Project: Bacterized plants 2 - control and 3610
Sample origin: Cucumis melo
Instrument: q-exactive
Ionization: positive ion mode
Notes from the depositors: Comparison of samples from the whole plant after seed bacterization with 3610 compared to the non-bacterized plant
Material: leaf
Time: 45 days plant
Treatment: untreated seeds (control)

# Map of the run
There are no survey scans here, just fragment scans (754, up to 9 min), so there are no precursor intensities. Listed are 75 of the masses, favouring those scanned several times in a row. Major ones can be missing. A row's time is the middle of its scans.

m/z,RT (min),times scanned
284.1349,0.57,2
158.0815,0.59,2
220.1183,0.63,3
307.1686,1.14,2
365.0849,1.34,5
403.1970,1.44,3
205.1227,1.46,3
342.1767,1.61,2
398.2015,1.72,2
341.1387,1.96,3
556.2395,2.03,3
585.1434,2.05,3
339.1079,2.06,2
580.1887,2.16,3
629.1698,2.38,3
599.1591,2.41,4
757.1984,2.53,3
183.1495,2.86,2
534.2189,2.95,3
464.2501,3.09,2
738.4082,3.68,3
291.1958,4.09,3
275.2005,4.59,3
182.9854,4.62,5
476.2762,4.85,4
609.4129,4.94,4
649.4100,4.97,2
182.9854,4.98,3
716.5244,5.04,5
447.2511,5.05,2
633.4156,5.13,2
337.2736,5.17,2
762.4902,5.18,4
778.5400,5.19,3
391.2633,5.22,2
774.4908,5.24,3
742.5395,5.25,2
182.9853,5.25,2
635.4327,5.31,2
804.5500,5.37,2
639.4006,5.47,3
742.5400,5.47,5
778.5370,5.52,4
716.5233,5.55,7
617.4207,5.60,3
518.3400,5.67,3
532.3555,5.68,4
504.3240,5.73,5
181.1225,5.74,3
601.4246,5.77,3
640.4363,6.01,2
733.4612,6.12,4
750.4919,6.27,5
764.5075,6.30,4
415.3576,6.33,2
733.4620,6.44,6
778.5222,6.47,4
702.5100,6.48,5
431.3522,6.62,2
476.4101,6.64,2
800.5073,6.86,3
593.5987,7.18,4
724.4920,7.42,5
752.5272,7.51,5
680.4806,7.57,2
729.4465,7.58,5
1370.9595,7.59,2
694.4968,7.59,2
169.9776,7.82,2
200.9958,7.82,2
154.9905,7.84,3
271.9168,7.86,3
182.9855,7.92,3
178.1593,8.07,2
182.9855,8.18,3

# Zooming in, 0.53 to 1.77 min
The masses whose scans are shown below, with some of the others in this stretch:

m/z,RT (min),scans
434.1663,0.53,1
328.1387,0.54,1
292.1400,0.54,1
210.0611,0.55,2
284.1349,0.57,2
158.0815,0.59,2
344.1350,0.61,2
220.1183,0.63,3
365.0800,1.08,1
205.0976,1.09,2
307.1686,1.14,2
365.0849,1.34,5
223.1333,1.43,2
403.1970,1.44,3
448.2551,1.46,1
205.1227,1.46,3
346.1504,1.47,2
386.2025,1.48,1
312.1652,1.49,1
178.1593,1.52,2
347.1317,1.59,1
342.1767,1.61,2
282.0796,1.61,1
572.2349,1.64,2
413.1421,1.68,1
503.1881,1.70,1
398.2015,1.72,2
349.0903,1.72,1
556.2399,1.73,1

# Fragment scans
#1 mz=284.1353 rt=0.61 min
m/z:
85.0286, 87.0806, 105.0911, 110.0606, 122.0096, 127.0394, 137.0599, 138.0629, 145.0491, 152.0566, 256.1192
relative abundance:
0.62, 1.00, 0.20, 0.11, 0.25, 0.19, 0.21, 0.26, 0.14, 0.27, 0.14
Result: By mass alone: 137.0599 C8H9O2+, 105.0911 C5H13O2+, 87.0806 C5H11O+, 85.0286 C4H5O2+.

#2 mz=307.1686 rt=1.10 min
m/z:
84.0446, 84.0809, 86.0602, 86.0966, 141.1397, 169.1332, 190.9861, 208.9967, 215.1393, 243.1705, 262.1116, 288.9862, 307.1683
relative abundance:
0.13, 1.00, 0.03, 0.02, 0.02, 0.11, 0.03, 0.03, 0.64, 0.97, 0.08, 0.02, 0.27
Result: Candidate ion formulas, none certain: C13H27N2O4S+ 0.74. Top candidate: [M+H]+ of C13H26N2O4S. Under C13H27N2O4S+: fragments: 262.1116 C11H20NO4S+, 243.1705 C12H23N2O3+, 215.1393 C10H19N2O3+, 169.1332 C9H17N2O+, 84.0809 C5H10N+, 84.0446 C4H6NO+.

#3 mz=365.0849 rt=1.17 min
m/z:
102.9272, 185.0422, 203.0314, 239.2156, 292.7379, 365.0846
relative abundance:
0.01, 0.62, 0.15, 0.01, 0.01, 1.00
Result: Likely formula C15H18O9 ([M+Na]+, ion C15H18NaO9+).
Peaks:
- 365.0846 precursor
- 203.0314 C9H8NaO4+
- 185.0422 C6H10NaO5+
Structure candidates for C15H18O9 [M+Na]+, most likely first:
- Caffeic acid 3-glucoside, O=C(O)C=Cc1ccc(O)c(OC2OC(CO)C(O)C(O)C2O)c1, p=23%
- Glucocaffeic acid, O=C(O)C=Cc1ccc(OC2OC(CO)C(O)C(O)C2O)c(O)c1, p=7%
- O=C(O)C(=Cc1ccc(O)cc1)OC1OC(CO)C(O)C(O)C1O, p=3%
- none of these, p=67%

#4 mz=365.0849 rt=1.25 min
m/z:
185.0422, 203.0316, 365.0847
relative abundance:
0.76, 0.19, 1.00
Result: [M+Na]+ of C15H18O9; a weak lead is Caffeic acid hexoside, O=C(C=Cc1ccc(O)c(O)c1)OC1OC(CO)C(O)C(O)C1O or something close to it.
Peaks:
- 365.0847 precursor
- 203.0316 C9H8NaO4+
- 185.0422 C6H10NaO5+
Structure candidates for C15H18O9 [M+Na]+, most likely first:
- Caffeic acid hexoside, O=C(C=Cc1ccc(O)c(O)c1)OC1OC(CO)C(O)C(O)C1O, p=28%
- Caffeic acid 3-glucoside, O=C(O)C=Cc1ccc(O)c(OC2OC(CO)C(O)C(O)C2O)c1, p=6%
- Glucocaffeic acid, O=C(O)C=Cc1ccc(OC2OC(CO)C(O)C(O)C2O)c(O)c1, p=6%
- O=C(O)C(=Cc1ccc(O)cc1)OC1OC(CO)C(O)C(O)C1O, p=5%
- none of these, p=55%

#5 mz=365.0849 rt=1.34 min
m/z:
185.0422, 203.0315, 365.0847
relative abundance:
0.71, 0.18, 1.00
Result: [M+Na]+ of C15H18O9; a weak lead is Caffeic acid hexoside, O=C(C=Cc1ccc(O)c(O)c1)OC1OC(CO)C(O)C(O)C1O or something close to it.
Peaks:
- 365.0847 precursor
- 203.0315 C9H8NaO4+
- 185.0422 C6H10NaO5+
Structure candidates for C15H18O9 [M+Na]+, most likely first:
- Caffeic acid hexoside, O=C(C=Cc1ccc(O)c(O)c1)OC1OC(CO)C(O)C(O)C1O, p=28%
- Caffeic acid 3-glucoside, O=C(O)C=Cc1ccc(O)c(OC2OC(CO)C(O)C(O)C2O)c1, p=6%
- Glucocaffeic acid, O=C(O)C=Cc1ccc(OC2OC(CO)C(O)C(O)C2O)c(O)c1, p=6%
- O=C(O)C(=Cc1ccc(O)cc1)OC1OC(CO)C(O)C(O)C1O, p=5%
- none of these, p=55%

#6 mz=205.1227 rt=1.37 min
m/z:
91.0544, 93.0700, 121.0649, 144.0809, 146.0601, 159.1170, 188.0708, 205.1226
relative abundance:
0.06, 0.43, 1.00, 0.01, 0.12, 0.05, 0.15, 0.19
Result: Ion formula C13H17O2+; adduct and structure open. A better scan would help confirm this.
Peaks:
- 205.1226 precursor
- 159.1170 C12H15+ (CH2O2 lost)
- 121.0649 C8H9O+ (C5H8O lost)
- 93.0700 C7H9+
- 91.0544 C7H7+

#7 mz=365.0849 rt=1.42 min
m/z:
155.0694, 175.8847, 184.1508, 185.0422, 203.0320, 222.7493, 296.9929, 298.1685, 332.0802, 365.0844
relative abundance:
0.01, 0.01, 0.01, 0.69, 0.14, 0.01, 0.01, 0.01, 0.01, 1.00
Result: Likely formula C15H18O9 ([M+Na]+, ion C15H18NaO9+).
Peaks:
- 365.0844 precursor
- 203.0320 C9H8NaO4+
- 185.0422 C6H10NaO5+
Structure candidates for C15H18O9 [M+Na]+, most likely first:
- Caffeic acid hexoside, O=C(C=Cc1ccc(O)c(O)c1)OC1OC(CO)C(O)C(O)C1O, p=23%
- Caffeic acid 3-glucoside, O=C(O)C=Cc1ccc(O)c(OC2OC(CO)C(O)C(O)C2O)c1, p=7%
- Glucocaffeic acid, O=C(O)C=Cc1ccc(OC2OC(CO)C(O)C(O)C2O)c(O)c1, p=5%
- O=C(O)C(=Cc1ccc(O)cc1)OC1OC(CO)C(O)C(O)C1O, p=3%
- none of these, p=62%

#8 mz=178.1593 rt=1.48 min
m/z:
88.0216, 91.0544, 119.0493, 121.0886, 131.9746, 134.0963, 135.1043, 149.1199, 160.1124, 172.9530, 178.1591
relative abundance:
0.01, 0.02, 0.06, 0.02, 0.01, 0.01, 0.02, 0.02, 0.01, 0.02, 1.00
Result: Ion formula probably C12H20N+. This spectrum alone may not be enough to confirm it.

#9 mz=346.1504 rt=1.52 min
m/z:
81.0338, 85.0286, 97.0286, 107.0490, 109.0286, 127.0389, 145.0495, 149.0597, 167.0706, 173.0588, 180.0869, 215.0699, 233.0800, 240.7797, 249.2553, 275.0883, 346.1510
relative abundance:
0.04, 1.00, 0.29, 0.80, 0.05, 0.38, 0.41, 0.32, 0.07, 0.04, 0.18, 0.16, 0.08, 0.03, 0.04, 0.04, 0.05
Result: [M+NH4]+ of C15H20O8; a weak lead is O=C(O)CCc1ccc(OC2OC(CO)C(O)C(O)C2O)cc1 or something close to it.
Peaks:
- 346.1510 precursor
- 215.0699 C13H11O3+
- 180.0869 C6H14NO5+
- 167.0706 C9H11O3+
- 149.0597 C9H9O2+
- 145.0495 C6H9O4+
- 127.0389 C6H7O3+
- 109.0286 C6H5O2+
- 107.0490 C7H7O+
- 97.0286 C5H5O2+
- 85.0286 C4H5O2+
- 81.0338 C5H5O+

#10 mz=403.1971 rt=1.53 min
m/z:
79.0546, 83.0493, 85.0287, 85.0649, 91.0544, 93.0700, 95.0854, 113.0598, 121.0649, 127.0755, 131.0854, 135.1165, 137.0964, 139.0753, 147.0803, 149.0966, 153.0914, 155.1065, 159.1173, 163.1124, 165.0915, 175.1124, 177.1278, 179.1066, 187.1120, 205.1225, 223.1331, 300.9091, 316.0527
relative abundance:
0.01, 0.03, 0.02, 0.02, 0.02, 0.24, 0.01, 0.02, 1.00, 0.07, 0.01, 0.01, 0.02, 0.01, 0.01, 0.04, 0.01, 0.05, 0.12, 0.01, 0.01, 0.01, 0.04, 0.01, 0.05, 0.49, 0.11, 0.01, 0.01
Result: Likely formula C19H30O9 ([M+H]+, ion C19H31O9+).
Peaks:
- 223.1331 C13H19O3+
- 205.1225 C13H17O2+
- 187.1120 C13H15O+
- 177.1278 C12H17O+
- 159.1173 C12H15+
- 155.1065 C9H15O2+
- 149.0966 C10H13O+
- 127.0755 C7H11O2+
- 121.0649 C8H9O+
- 93.0700 C7H9+

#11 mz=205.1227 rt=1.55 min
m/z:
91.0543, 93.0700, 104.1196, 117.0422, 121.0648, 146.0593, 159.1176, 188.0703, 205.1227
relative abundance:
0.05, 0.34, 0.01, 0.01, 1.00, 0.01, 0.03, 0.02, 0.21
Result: Ion formula C13H17O2+; adduct and structure open.
Peaks:
- 205.1227 precursor
- 121.0648 C8H9O+ (C5H8O lost)
- 93.0700 C7H9+
- 91.0543 C7H7+

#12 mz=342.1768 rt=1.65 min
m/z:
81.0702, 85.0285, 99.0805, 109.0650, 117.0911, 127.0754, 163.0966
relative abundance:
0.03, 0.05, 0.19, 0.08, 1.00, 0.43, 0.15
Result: Likely formula C13H24O9 ([M+NH4]+, ion C13H28NO9+). Class: Fatty Acyls.
Peaks:
- 163.0966 C7H15O4+
- 127.0754 C7H11O2+
- 117.0911 C6H13O2+
- 109.0650 C7H9O+
- 99.0805 C6H11O+
- 85.0285 C4H5O2+

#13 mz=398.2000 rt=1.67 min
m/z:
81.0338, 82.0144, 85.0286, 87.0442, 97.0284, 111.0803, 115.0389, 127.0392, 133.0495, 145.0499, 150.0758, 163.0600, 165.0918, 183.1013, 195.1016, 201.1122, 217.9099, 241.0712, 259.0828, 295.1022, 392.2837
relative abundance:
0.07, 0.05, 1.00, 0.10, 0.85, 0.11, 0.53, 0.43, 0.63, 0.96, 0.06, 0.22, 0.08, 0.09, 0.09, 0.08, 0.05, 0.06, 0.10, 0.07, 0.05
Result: Candidate ion formulas, none certain: C20H32NO5S+ 0.73. Top candidate: [M+H]+ of C20H31NO5S. Under C20H32NO5S+: fragment formulas: 201.1122 C10H17O4+, 195.1016 C11H15O3+, 183.1013 C10H15O3+, 165.0918 C10H13O2+, 163.0600 C6H11O5+, 150.0758 C5H12NO4+, 145.0499 C6H9O4+, 133.0495 C5H9O4+, 127.0392 C6H7O3+, 115.0389 C5H7O3+, 111.0803 C7H11O+, 97.0284 C5H5O2+, 87.0442 C4H7O2+, 85.0286 C4H5O2+, 81.0338 C5H5O+.

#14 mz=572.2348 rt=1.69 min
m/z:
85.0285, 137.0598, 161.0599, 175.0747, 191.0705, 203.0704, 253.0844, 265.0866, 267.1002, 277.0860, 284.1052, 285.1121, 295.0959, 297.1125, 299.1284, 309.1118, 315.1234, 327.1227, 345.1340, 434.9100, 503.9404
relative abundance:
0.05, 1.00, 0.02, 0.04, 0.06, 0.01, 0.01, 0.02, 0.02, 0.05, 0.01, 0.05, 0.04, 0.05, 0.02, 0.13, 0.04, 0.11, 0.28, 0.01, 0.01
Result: Likely formula C26H34O13 ([M+NH4]+, ion C26H38NO13+).
Peaks:
- 345.1340 C19H21O6+
- 309.1118 C19H17O4+
- 297.1125 C18H17O4+
- 295.0959 C18H15O4+
- 285.1121 C17H17O4+
- 277.0860 C18H13O3+
- 191.0705 C11H11O3+
- 137.0598 C8H9O2+
- 85.0285 C4H5O2+
Structure candidates for C26H34O13 [M+NH4]+, most likely first:
- COc1cc(C2OCC(O)(Cc3ccc(OC4OC(CO)C(O)C(O)C4O)c(OC)c3)C2(O)CO)ccc1O, p=6%
- COc1cc(CC2(O)COC(c3ccc(OC4OC(CO)C(O)C(O)C4O)c(OC)c3)C2(O)CO)ccc1O, p=4%
- none of these, p=90%

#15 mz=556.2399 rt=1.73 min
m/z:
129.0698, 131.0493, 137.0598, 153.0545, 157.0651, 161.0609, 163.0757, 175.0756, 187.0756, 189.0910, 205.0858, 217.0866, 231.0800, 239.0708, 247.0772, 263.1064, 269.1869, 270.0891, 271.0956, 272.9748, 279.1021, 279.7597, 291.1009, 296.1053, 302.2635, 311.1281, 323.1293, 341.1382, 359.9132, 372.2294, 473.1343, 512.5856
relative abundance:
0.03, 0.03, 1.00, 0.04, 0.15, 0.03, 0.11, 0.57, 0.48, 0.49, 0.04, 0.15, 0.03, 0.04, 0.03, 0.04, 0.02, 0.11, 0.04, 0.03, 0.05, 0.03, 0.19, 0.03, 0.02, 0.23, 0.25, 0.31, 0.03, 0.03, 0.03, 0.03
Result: [M+NH4]+ of C26H34O12; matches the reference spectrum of COc1cc(C(O)C2COC(c3ccc(OC4OC(CO)C(O)C(O)C4O)c(OC)c3)C2CO)ccc1O. A positional isomer or stereoisomer could give the same spectrum.
Peaks:
- 291.1009 C19H15O3+
- 279.1021 C18H15O3+
- 270.0891 C16H14O4+•
- 217.0866 C13H13O3+
- 205.0858 C12H13O3+
- 189.0910 C12H13O2+
- 187.0756 C12H11O2+
- 175.0756 C11H11O2+
- 163.0757 C10H11O2+
- 157.0651 C11H9O+
- 153.0545 C8H9O3+
- 137.0598 C8H9O2+

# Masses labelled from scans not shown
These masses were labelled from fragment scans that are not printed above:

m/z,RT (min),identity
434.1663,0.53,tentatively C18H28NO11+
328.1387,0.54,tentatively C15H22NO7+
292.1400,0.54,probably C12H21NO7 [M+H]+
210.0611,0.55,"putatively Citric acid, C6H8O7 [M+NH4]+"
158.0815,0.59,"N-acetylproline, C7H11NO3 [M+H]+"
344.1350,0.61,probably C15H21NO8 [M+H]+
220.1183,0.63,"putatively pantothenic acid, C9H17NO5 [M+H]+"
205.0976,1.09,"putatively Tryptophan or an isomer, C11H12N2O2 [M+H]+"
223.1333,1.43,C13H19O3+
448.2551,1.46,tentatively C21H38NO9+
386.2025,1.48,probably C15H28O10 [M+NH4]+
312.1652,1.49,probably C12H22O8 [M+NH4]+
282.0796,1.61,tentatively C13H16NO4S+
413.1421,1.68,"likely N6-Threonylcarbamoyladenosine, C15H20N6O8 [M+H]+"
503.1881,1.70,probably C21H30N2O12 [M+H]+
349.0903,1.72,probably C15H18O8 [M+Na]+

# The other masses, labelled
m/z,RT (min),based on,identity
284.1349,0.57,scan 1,unlabelled
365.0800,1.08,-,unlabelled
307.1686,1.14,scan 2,unlabelled
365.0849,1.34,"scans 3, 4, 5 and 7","tentatively Caffeic acid hexoside or an isomer, C15H18O9 [M+Na]+"
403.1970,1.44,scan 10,probably C19H30O9 [M+H]+
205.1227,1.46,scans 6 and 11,probably C13H17O2+
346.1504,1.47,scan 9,"tentatively O=C(O)CCc1ccc(OC2OC(CO)C(O)C(O)C2O)cc1 or an isomer, C15H20O8 [M+NH4]+"
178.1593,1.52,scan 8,tentatively C12H20N+
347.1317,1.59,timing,probably [M+Na]+ of the molecule that gives 342.1767 (C13H24O9)
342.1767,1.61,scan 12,probably C13H24O9 [M+NH4]+
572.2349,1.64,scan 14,probably C26H34O13 [M+NH4]+
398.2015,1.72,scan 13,unlabelled
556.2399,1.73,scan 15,"putatively COc1cc(C(O)C2COC(c3ccc(OC4OC(CO)C(O)C(O)C4O)c(OC)c3)C2CO)ccc1O or an isomer, C26H34O12 [M+NH4]+"

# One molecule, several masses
- At 1.61 min, 2 masses probably come from one molecule, C13H24O9: 342.1767 [M+NH4]+ and 347.1317 [M+Na]+.